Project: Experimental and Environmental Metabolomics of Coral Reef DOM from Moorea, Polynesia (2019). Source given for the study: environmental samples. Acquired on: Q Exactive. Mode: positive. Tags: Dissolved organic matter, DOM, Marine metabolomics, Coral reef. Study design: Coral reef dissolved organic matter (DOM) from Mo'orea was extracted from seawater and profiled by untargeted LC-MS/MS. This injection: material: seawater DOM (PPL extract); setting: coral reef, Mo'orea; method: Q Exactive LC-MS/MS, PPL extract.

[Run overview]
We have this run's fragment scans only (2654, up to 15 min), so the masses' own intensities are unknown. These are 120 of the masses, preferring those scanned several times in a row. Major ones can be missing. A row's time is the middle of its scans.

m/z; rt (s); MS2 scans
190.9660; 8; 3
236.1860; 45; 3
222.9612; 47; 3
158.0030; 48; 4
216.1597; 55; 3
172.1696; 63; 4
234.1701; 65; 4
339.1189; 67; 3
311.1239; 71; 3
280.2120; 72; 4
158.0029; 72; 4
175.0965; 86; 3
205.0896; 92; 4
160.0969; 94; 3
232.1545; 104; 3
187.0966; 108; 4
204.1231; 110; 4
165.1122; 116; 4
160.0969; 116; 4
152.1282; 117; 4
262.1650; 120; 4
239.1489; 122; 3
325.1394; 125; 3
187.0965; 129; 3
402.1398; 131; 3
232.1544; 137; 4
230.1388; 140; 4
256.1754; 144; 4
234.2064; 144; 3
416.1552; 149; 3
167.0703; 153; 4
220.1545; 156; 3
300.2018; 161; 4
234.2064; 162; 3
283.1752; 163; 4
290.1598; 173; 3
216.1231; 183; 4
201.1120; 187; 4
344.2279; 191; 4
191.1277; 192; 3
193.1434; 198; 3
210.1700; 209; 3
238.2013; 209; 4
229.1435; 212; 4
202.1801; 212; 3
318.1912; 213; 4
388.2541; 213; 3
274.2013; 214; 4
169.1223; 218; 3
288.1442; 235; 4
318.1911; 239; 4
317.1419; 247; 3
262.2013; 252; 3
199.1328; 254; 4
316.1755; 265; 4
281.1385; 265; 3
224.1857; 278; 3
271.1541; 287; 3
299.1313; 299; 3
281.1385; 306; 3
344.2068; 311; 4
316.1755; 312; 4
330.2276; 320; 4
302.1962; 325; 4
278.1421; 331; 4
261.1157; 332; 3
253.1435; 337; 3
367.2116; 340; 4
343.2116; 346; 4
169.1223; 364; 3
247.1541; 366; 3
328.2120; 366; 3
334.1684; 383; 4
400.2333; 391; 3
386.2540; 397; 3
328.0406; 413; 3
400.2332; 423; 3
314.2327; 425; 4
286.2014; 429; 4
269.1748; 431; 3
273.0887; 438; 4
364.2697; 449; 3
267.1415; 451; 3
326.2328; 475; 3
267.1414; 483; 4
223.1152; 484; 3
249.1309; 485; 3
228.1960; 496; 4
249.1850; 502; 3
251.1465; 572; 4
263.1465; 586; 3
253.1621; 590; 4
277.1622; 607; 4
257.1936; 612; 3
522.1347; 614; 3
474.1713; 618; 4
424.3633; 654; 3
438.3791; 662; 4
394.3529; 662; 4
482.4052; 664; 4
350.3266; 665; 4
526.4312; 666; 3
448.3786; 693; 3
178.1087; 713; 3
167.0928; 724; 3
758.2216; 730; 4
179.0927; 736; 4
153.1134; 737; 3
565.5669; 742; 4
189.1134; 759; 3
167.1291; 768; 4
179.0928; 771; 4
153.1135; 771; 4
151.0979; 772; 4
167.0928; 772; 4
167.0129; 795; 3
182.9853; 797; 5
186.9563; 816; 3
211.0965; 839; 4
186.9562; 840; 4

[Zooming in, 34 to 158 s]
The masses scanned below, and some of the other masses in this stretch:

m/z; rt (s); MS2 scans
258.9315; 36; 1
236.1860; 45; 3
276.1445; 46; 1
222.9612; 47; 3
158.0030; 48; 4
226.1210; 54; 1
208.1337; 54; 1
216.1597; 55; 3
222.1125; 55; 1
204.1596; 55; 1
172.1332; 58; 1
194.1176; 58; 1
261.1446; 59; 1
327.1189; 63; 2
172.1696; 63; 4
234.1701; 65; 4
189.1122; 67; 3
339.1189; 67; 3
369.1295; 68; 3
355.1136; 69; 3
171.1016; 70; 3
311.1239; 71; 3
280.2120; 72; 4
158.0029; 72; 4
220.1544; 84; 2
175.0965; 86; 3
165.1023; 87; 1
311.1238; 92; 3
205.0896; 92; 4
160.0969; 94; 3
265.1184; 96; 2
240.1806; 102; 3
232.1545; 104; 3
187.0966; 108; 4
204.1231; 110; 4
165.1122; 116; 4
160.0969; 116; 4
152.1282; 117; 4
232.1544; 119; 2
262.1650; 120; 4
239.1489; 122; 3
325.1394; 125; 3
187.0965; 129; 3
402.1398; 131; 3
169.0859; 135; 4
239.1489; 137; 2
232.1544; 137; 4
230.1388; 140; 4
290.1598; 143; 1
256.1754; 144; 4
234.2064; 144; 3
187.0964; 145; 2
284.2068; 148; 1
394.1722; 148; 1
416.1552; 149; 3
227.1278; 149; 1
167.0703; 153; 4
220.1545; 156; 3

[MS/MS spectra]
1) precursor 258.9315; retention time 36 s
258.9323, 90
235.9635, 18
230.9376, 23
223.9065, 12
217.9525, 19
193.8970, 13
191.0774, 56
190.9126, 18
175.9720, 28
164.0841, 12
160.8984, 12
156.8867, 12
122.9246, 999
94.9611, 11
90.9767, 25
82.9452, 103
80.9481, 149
Reads as inorganic or metal-containing ion. (p = 0.65)

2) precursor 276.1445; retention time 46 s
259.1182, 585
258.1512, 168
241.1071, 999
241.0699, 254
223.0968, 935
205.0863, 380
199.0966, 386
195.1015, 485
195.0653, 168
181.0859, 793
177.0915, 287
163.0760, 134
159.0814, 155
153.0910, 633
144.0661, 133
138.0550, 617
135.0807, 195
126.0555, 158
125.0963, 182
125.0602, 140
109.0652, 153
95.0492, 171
Ion formula C12H22NO6+; adduct and structure open. (p = 1.00).
Fragment ions:
- m/z 95.0492 C6H7O+
- m/z 109.0652 C7H9O+
- m/z 125.0602 C7H9O2+
- m/z 125.0963 C8H13O+
- m/z 135.0807 C9H11O+
- m/z 153.0910 C9H13O2+
- m/z 159.0814 C11H11O+
- m/z 163.0760 C10H11O2+
- m/z 177.0915 C11H13O2+
- m/z 181.0859 C10H13O3+
- m/z 195.0653 C10H11O4+
- m/z 195.1015 C11H15O3+
- m/z 199.0966 C10H15O4+ (loss of C2H7NO2)
- m/z 205.0863 C12H13O3+
- m/z 223.0968 C12H15O4+ (loss of 2 H2O + NH3)
- m/z 241.1071 C12H17O5+ (loss of H2O + NH3)
- m/z 259.1182 C12H19O6+ (loss of NH3)

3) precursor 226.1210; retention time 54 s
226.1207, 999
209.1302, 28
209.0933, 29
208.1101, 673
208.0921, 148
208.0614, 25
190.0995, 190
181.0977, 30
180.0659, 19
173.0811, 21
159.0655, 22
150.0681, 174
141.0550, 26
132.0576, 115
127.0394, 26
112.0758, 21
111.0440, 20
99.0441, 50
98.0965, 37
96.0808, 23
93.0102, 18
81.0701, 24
Mass differences fit H2O to 208.1101, 2 H2O to 190.0995. Small ions: 98.0965 C6H12N+. Tentative formulas, best first: C8H21NO4P+ 0.47.

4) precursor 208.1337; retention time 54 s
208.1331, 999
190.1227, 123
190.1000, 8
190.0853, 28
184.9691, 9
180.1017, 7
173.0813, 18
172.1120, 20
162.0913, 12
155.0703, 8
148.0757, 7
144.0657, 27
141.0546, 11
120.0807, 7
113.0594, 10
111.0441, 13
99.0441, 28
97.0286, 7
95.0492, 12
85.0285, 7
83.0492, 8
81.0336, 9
Ion formula C12H18NO2+; adduct and structure open. (p = 0.98).
Fragment ions:
- m/z 81.0336 C5H5O+
- m/z 83.0492 C5H7O+
- m/z 85.0285 C4H5O2+
- m/z 95.0492 C6H7O+
- m/z 97.0286 C5H5O2+
- m/z 99.0441 C5H7O2+
- m/z 111.0441 C6H7O2+ (loss of C6H11N)
- m/z 113.0594 C6H9O2+ (loss of C6H9N)
- m/z 120.0807 C8H10N+ (loss of C4H8O2)
- m/z 148.0757 C9H10NO+ (loss of C3H8O)
- m/z 162.0913 C10H12NO+ (loss of C2H6O)
- m/z 172.1120 C12H14N+ (loss of 2 H2O)
- m/z 180.1017 C10H14NO2+ (loss of C2H4)
- m/z 190.1227 C12H16NO+ (loss of H2O)
- m/z 208.1331 C12H18NO2+ precursor

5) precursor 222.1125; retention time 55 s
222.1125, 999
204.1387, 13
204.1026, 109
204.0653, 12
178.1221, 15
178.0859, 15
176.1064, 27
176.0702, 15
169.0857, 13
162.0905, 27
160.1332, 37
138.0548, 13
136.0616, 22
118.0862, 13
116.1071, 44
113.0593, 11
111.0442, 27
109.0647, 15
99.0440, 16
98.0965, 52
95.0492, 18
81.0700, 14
Ion formula C12H16NO3+; adduct and structure open. (p = 1.00).
Fragment ions:
- m/z 81.0700 C6H9+
- m/z 95.0492 C6H7O+
- m/z 98.0965 C6H12N+
- m/z 99.0440 C5H7O2+
- m/z 109.0647 C7H9O+
- m/z 111.0442 C6H7O2+
- m/z 113.0593 C6H9O2+
- m/z 118.0862 C5H12NO2+
- m/z 138.0548 C7H8NO2+ (loss of C5H8O)
- m/z 162.0905 C10H12NO+ (loss of C2H4O2)
- m/z 169.0857 C9H13O3+ (loss of C3H3N)
- m/z 176.0702 C10H10NO2+ (loss of C2H6O)
- m/z 176.1064 C11H14NO+ (loss of CH2O2)
- m/z 178.0859 C10H12NO2+ (loss of C2H4O)
- m/z 178.1221 C11H16NO+ (loss of CO2)
- m/z 204.1026 C12H14NO2+ (loss of H2O)
- m/z 222.1125 C12H16NO3+ precursor

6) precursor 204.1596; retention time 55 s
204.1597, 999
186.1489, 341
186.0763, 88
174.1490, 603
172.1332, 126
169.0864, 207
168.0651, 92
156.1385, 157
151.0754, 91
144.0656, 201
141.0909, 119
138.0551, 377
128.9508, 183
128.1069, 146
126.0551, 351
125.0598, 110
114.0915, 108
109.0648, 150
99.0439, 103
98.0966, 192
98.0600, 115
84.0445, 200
Ion formula C10H22NO3+; adduct and structure open. (p = 0.99).
Fragment ions:
- m/z 84.0445 C4H6NO+
- m/z 98.0600 C5H8NO+
- m/z 98.0966 C6H12N+
- m/z 99.0439 C5H7O2+
- m/z 109.0648 C7H9O+
- m/z 114.0915 C6H12NO+ (loss of C4H10O2)
- m/z 128.1069 C7H14NO+ (loss of C3H8O2)
- m/z 141.0909 C8H13O2+
- m/z 156.1385 C9H18NO+ (loss of CH4O2)
- m/z 172.1332 C9H18NO2+ (loss of CH4O)
- m/z 174.1490 C9H20NO2+ (loss of CH2O)
- m/z 186.1489 C10H20NO2+ (loss of H2O)
- m/z 204.1597 C10H22NO3+ precursor

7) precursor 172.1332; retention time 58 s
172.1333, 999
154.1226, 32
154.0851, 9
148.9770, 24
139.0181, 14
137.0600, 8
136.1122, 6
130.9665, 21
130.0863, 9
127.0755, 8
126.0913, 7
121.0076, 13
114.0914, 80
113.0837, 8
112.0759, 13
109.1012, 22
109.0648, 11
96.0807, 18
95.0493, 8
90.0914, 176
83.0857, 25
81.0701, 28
Ion formula C9H18NO2+; adduct and structure open. (p = 1.00).
Fragment ions:
- m/z 81.0701 C6H9+ (loss of C3H9NO2)
- m/z 83.0857 C6H11+ (loss of C3H7NO2)
- m/z 90.0914 C4H12NO+ (loss of C5H6O)
- m/z 95.0493 C6H7O+
- m/z 96.0807 C6H10N+ (loss of C3H8O2)
- m/z 109.0648 C7H9O+
- m/z 109.1012 C8H13+ (loss of CH5NO2)
- m/z 112.0759 C6H10NO+ (loss of C3H8O)
- m/z 114.0914 C6H12NO+ (loss of C3H6O)
- m/z 127.0755 C7H11O2+ (loss of C2H7N)
- m/z 130.0863 C6H12NO2+ (loss of C3H6)
- m/z 154.1226 C9H16NO+ (loss of H2O)
- m/z 172.1333 C9H18NO2+ precursor

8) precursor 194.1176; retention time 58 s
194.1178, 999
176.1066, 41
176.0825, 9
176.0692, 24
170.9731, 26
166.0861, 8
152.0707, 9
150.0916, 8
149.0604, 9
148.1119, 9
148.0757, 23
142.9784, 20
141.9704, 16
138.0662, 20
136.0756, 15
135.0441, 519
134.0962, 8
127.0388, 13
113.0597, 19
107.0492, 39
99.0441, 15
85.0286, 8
Ion formula C11H16NO2+; adduct and structure open. (p = 1.00).
Fragment ions:
- m/z 107.0492 C7H7O+ (loss of C4H9NO)
- m/z 135.0441 C8H7O2+ (loss of C3H9N)
- m/z 148.0757 C9H10NO+ (loss of C2H6O)
- m/z 176.1066 C11H14NO+ (loss of H2O)
- m/z 194.1178 C11H16NO2+ precursor

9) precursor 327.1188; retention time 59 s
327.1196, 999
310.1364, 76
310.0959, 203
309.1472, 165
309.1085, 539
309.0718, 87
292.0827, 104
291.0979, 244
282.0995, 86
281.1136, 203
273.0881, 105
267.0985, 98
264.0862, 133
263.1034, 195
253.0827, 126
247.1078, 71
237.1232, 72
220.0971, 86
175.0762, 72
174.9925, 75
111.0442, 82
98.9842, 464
Ion formula C14H19N2O7+; adduct and structure open. (p = 0.92).
Fragment ions:
- m/z 111.0442 C6H7O2+
- m/z 175.0762 C11H11O2+
- m/z 220.0971 C12H14NO3+
- m/z 237.1232 C12H17N2O3+ (loss of C2H2O4)
- m/z 247.1078 C13H15N2O3+ (loss of CH4O4)
- m/z 253.0827 C11H13N2O5+ (loss of C3H6O2)
- m/z 263.1034 C13H15N2O4+ (loss of CH2O2 + H2O)
- m/z 264.0862 C13H14NO5+ (loss of CH5NO2)
- m/z 267.0985 C12H15N2O5+ (loss of C2H4O2)
- m/z 273.0881 C14H13N2O4+ (loss of 3 H2O)
- m/z 281.1136 C13H17N2O5+ (loss of CH2O2)
- m/z 291.0979 C14H15N2O5+ (loss of 2 H2O)
- m/z 309.1085 C14H17N2O6+ (loss of H2O)
- m/z 327.1196 C14H19N2O7+ precursor

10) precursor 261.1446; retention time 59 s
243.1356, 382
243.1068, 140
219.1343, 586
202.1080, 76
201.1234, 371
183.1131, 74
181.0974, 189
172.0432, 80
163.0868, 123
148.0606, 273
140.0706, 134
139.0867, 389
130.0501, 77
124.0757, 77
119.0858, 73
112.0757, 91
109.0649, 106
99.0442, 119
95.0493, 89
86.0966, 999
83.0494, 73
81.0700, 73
C11H21N2O5+; most likely C11H20N2O5 as [M+H]+. No structure assigned. (p = 0.97). Class: Carboxylic acids and derivatives.
Fragment ions:
- m/z 81.0700 C6H9+
- m/z 83.0494 C5H7O+
- m/z 86.0966 C5H12N+
- m/z 95.0493 C6H7O+
- m/z 99.0442 C5H7O2+
- m/z 109.0649 C7H9O+
- m/z 112.0757 C6H10NO+
- m/z 119.0858 C9H11+
- m/z 124.0757 C7H10NO+
- m/z 130.0501 C5H8NO3+
- m/z 139.0867 C7H11N2O+
- m/z 140.0706 C7H10NO2+
- m/z 148.0606 C5H10NO4+
- m/z 163.0868 C9H11N2O+
- m/z 181.0974 C9H13N2O2+
- m/z 183.1131 C9H15N2O2+ (loss of C2H6O3)
- m/z 201.1234 C9H17N2O3+ (loss of C2H4O2)
- m/z 202.1080 C9H16NO4+ (loss of C2H5NO)
- m/z 219.1343 C9H19N2O4+ (loss of C2H2O)

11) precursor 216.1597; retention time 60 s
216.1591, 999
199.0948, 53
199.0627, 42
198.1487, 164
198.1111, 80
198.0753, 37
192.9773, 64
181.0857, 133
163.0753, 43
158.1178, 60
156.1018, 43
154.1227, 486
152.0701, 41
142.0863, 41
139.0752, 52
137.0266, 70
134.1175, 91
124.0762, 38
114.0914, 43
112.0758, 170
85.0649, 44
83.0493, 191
Ion formula C11H22NO3+; adduct and structure open. (p = 1.00).
Fragment ions:
- m/z 83.0493 C5H7O+
- m/z 85.0649 C5H9O+
- m/z 112.0758 C6H10NO+
- m/z 114.0914 C6H12NO+
- m/z 134.1175 C6H16NO2+ (loss of C5H6O)
- m/z 139.0752 C8H11O2+
- m/z 142.0863 C7H12NO2+ (loss of C4H10O)
- m/z 154.1227 C9H16NO+ (loss of C2H6O2)
- m/z 156.1018 C8H14NO2+ (loss of C3H8O)
- m/z 158.1178 C8H16NO2+ (loss of C3H6O)
- m/z 198.1487 C11H20NO2+ (loss of H2O)
- m/z 216.1591 C11H22NO3+ precursor

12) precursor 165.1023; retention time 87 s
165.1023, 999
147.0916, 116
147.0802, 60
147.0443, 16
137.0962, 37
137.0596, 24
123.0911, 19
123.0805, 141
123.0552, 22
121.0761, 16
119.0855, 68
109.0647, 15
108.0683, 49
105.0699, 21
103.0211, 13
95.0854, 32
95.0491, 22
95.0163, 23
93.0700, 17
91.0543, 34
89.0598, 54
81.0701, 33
C9H13N2O+; most likely C9H12N2O as [M+H]+. No structure assigned. (p = 0.83).
Fragment ions:
- m/z 81.0701 C6H9+ (loss of C3H4N2O)
- m/z 91.0543 C7H7+ (loss of C2H6N2O)
- m/z 93.0700 C7H9+ (loss of C2H4N2O)
- m/z 95.0491 C6H7O+ (loss of C3H6N2)
- m/z 95.0854 C7H11+ (loss of C2H2N2O)
- m/z 105.0699 C8H9+ (loss of CH4N2O)
- m/z 108.0683 C6H8N2+•
- m/z 109.0647 C7H9O+ (loss of C2H4N2)
- m/z 121.0761 C7H9N2+ (loss of C2H4O)
- m/z 123.0552 C6H7N2O+ (loss of C3H6)
- m/z 147.0916 C9H11N2+ (loss of H2O)
- m/z 165.1023 C9H13N2O+ precursor

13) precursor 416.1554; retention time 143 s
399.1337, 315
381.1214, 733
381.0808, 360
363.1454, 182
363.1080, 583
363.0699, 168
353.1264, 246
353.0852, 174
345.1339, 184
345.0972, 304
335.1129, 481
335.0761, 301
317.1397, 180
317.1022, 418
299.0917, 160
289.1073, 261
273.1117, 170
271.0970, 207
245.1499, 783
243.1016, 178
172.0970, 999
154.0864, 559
Ion formula C18H26NO10+; adduct and structure open. (p = 0.98).
Fragment ions:
- m/z 154.0864 C8H12NO2+
- m/z 172.0970 C8H14NO3+
- m/z 243.1016 C15H15O3+
- m/z 271.0970 C16H15O4+
- m/z 273.1117 C16H17O4+
- m/z 289.1073 C16H17O5+
- m/z 299.0917 C17H15O5+
- m/z 317.1022 C17H17O6+
- m/z 335.0761 C16H15O8+
- m/z 335.1129 C17H19O7+
- m/z 345.0972 C18H17O7+
- m/z 363.1080 C18H19O8+ (loss of 2 H2O + NH3)

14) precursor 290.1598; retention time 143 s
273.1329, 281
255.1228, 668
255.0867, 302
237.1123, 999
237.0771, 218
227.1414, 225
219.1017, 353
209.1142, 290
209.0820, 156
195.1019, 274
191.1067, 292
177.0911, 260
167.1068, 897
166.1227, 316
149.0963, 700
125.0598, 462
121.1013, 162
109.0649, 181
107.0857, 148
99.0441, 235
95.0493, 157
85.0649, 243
Ion formula C13H24NO6+; adduct and structure open. (p = 1.00).
Fragment ions:
- m/z 85.0649 C5H9O+
- m/z 95.0493 C6H7O+
- m/z 99.0441 C5H7O2+
- m/z 107.0857 C8H11+
- m/z 109.0649 C7H9O+
- m/z 125.0598 C7H9O2+
- m/z 149.0963 C10H13O+
- m/z 166.1227 C10H16NO+
- m/z 167.1068 C10H15O2+
- m/z 177.0911 C11H13O2+
- m/z 191.1067 C12H15O2+
- m/z 195.1019 C11H15O3+
- m/z 219.1017 C13H15O3+
- m/z 237.1123 C13H17O4+ (loss of 2 H2O + NH3)
- m/z 255.1228 C13H19O5+ (loss of H2O + NH3)
- m/z 273.1329 C13H21O6+ (loss of NH3)

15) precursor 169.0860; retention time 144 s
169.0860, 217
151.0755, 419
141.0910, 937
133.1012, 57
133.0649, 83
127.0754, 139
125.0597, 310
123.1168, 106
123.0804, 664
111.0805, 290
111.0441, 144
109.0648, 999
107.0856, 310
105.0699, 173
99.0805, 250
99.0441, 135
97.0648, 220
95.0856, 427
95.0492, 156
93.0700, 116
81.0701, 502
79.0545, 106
Ion formula C9H13O3+; adduct and structure open. (p = 1.00).
Fragment ions:
- m/z 79.0545 C6H7+ (loss of C3H6O3)
- m/z 81.0701 C6H9+ (loss of C3H4O3)
- m/z 93.0700 C7H9+ (loss of C2H4O3)
- m/z 95.0492 C6H7O+ (loss of C3H6O2)
- m/z 95.0856 C7H11+ (loss of C2H2O3)
- m/z 97.0648 C6H9O+ (loss of C3H4O2)
- m/z 99.0441 C5H7O2+ (loss of C4H6O)
- m/z 99.0805 C6H11O+ (loss of C3H2O2)
- m/z 105.0699 C8H9+ (loss of CH2O2 + H2O)
- m/z 107.0856 C8H11+ (loss of CH2O3)
- m/z 109.0648 C7H9O+ (loss of C2H4O2)
- m/z 111.0441 C6H7O2+ (loss of C3H6O)
- m/z 111.0805 C7H11O+ (loss of C2H2O2)
- m/z 125.0597 C7H9O2+ (loss of C2H4O)
- m/z 127.0754 C7H11O2+ (loss of C2H2O)
- m/z 133.0649 C9H9O+ (loss of 2 H2O)
- m/z 141.0910 C8H13O2+ (loss of CO)
- m/z 151.0755 C9H11O2+ (loss of H2O)
- m/z 169.0860 C9H13O3+ precursor

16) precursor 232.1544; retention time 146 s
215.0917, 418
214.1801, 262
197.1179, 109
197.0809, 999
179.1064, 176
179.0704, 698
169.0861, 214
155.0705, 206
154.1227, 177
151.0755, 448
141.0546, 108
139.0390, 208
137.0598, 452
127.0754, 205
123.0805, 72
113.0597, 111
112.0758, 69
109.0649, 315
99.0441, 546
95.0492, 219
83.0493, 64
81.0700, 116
C11H22NO4+; most likely C11H18O4 as [M+NH4]+. No structure assigned. (p = 0.91).
Fragment ions:
- m/z 81.0700 C6H9+
- m/z 83.0493 C5H7O+
- m/z 95.0492 C6H7O+
- m/z 99.0441 C5H7O2+
- m/z 109.0649 C7H9O+
- m/z 113.0597 C6H9O2+
- m/z 127.0754 C7H11O2+
- m/z 137.0598 C8H9O2+
- m/z 151.0755 C9H11O2+
- m/z 154.1227 C9H16NO+ (loss of C2H6O3)
- m/z 155.0705 C8H11O3+
- m/z 169.0861 C9H13O3+
- m/z 179.1064 C11H15O2+ (loss of 2 H2O + NH3)
- m/z 197.1179 C11H17O3+ (loss of H2O + NH3)

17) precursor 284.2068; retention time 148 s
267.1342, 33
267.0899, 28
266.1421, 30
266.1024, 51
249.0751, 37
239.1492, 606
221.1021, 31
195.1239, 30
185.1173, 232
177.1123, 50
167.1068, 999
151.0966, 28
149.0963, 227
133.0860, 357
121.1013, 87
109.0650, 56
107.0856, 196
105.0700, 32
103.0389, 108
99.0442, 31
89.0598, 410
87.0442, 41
C12H30NO6+; most likely C12H26O6 as [M+NH4]+. No structure assigned. (p = 0.87).
Fragment ions:
- m/z 87.0442 C4H7O2+
- m/z 89.0598 C4H9O2+
- m/z 103.0389 C4H7O3+
- m/z 107.0856 C8H11+
- m/z 109.0650 C7H9O+
- m/z 149.0963 C10H13O+
- m/z 167.1068 C10H15O2+
- m/z 185.1173 C10H17O3+
- m/z 239.1492 C10H23O6+ (loss of C2H7N)

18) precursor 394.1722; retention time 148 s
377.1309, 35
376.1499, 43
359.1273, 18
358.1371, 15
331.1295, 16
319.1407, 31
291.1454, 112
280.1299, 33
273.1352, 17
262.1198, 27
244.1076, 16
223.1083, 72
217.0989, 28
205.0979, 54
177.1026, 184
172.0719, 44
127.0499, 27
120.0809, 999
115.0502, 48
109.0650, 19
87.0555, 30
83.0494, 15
C17H24N5O6+; most likely C17H23N5O6 as [M+H]+. No structure assigned. (p = 0.99). Class: Polypeptides.
Ranked candidates for C17H23N5O6 [M+H]+:
- NCC(=O)NCC(=O)NCC(=O)NC(Cc1ccccc1)C(=O)NCC(=O)O (in silico) 0.22
- other 0.78
Fragment ions:
- m/z 115.0502 C4H7N2O2+
- m/z 120.0809 C8H10N+
- m/z 172.0719 C6H10N3O3+
- m/z 177.1026 C10H13N2O+
- m/z 205.0979 C11H13N2O2+
- m/z 223.1083 C11H15N2O3+
- m/z 291.1454 C14H19N4O3+

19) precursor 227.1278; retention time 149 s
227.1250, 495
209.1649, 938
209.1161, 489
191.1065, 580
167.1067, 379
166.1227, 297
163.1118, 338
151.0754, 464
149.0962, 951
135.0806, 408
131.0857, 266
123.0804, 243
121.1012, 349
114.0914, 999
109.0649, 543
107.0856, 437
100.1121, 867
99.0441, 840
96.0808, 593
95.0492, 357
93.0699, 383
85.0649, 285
C12H19O4+; most likely C12H18O4 as [M+H]+. No structure assigned. (p = 0.88).
Fragment ions:
- m/z 85.0649 C5H9O+
- m/z 93.0699 C7H9+
- m/z 95.0492 C6H7O+
- m/z 99.0441 C5H7O2+
- m/z 107.0856 C8H11+
- m/z 109.0649 C7H9O+
- m/z 131.0857 C10H11+
- m/z 135.0806 C9H11O+ (loss of C3H8O3)
- m/z 149.0962 C10H13O+ (loss of C2H6O3)
- m/z 151.0754 C9H11O2+ (loss of C3H8O2)
- m/z 163.1118 C11H15O+ (loss of CH2O2 + H2O)
- m/z 167.1067 C10H15O2+ (loss of C2H4O2)
- m/z 191.1065 C12H15O2+ (loss of 2 H2O)

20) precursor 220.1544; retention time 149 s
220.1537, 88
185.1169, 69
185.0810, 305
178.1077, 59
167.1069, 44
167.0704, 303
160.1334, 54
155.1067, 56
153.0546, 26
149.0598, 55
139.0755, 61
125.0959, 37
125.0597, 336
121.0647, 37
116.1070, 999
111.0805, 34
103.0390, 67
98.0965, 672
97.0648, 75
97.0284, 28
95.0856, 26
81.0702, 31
C10H22NO4+; most likely C10H21NO4 as [M+H]+. No structure assigned. (p = 0.88).
Fragment ions:
- m/z 97.0648 C6H9O+
- m/z 98.0965 C6H12N+
- m/z 103.0390 C4H7O3+
- m/z 116.1070 C6H14NO+
- m/z 125.0597 C7H9O2+
- m/z 139.0755 C8H11O2+
- m/z 155.1067 C9H15O2+
- m/z 160.1334 C8H18NO2+ (loss of C2H4O2)
- m/z 167.1069 C10H15O2+ (loss of 2 H2O + NH3)
- m/z 178.1077 C7H16NO4+ (loss of C3H6)
- m/z 185.1169 C10H17O3+ (loss of H2O + NH3)
- m/z 220.1537 C10H22NO4+ precursor

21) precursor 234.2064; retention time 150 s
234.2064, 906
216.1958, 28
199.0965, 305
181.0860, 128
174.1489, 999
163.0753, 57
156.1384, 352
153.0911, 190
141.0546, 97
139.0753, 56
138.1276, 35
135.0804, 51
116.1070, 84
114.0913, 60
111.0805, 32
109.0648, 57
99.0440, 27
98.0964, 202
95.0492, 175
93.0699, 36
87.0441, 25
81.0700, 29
C12H28NO3+; most likely C12H27NO3 as [M+H]+. No structure assigned. (p = 0.88).
Fragment ions:
- m/z 95.0492 C6H7O+
- m/z 98.0964 C6H12N+
- m/z 109.0648 C7H9O+
- m/z 114.0913 C6H12NO+
- m/z 116.1070 C6H14NO+
- m/z 156.1384 C9H18NO+
- m/z 174.1489 C9H20NO2+ (loss of C3H8O)
- m/z 234.2064 C12H28NO3+ precursor

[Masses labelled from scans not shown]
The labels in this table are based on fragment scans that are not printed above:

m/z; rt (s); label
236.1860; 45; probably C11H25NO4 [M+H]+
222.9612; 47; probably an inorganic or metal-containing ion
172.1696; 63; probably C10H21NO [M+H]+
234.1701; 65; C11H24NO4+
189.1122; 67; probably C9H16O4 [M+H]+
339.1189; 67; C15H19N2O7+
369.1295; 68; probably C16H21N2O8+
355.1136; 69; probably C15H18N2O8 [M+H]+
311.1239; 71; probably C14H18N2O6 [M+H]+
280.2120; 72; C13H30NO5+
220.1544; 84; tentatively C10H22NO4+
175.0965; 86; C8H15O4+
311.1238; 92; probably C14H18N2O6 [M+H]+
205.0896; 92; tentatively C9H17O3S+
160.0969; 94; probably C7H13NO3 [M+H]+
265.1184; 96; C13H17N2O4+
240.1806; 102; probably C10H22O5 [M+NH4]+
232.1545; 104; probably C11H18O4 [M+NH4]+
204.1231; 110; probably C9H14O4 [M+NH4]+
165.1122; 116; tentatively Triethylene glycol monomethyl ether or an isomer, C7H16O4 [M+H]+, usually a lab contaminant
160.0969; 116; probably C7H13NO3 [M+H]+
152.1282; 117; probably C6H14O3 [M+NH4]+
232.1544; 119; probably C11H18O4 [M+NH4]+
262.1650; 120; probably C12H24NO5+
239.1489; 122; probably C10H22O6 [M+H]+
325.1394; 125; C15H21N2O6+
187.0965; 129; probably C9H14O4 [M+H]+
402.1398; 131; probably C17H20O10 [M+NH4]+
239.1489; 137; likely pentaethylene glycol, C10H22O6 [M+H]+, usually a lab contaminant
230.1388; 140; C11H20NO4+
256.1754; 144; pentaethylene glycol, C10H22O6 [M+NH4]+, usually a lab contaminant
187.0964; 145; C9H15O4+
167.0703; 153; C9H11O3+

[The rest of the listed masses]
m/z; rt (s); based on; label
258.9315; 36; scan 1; probably an inorganic or metal-containing ion
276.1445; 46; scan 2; C12H22NO6+
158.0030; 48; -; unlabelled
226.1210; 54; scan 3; unlabelled
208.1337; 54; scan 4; C12H18NO2+
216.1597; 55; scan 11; C11H22NO3+
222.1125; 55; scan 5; C12H16NO3+
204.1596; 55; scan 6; C10H22NO3+
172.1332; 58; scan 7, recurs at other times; C9H18NO2+ (perhaps background, or a peak's tail)
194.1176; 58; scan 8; C11H16NO2+
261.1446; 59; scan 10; probably C11H20N2O5 [M+H]+
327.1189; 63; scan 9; C14H19N2O7+
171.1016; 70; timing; probably [M+H-H2O]+ of the molecule that gives 189.1122 (C9H16O4)
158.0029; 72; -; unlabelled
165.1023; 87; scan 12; probably C9H12N2O [M+H]+
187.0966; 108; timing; probably [M+H]+ of the molecule that gives 204.1231 (C9H14O4)
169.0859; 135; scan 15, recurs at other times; C9H13O3+ (perhaps background, or a peak's tail)
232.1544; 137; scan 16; probably C11H18O4 [M+NH4]+
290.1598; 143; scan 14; C13H24NO6+
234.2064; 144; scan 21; probably C12H27NO3 [M+H]+
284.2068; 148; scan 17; probably C12H26O6 [M+NH4]+
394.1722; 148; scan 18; probably C17H23N5O6 [M+H]+
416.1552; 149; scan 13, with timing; C18H26NO10+, though it may just be [M+Na]+ of the molecule that gives 394.1722 (C17H23N5O6)
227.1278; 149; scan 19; probably C12H18O4 [M+H]+
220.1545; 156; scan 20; probably C10H21NO4 [M+H]+

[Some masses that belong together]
- At 67 s, 2 masses probably come from one molecule, C9H16O4: 189.1122 [M+H]+ and 171.1016 [M+H-H2O]+.
- At 110 s, 2 masses probably come from one molecule, C9H14O4: 204.1231 [M+NH4]+ and 187.0966 [M+H]+.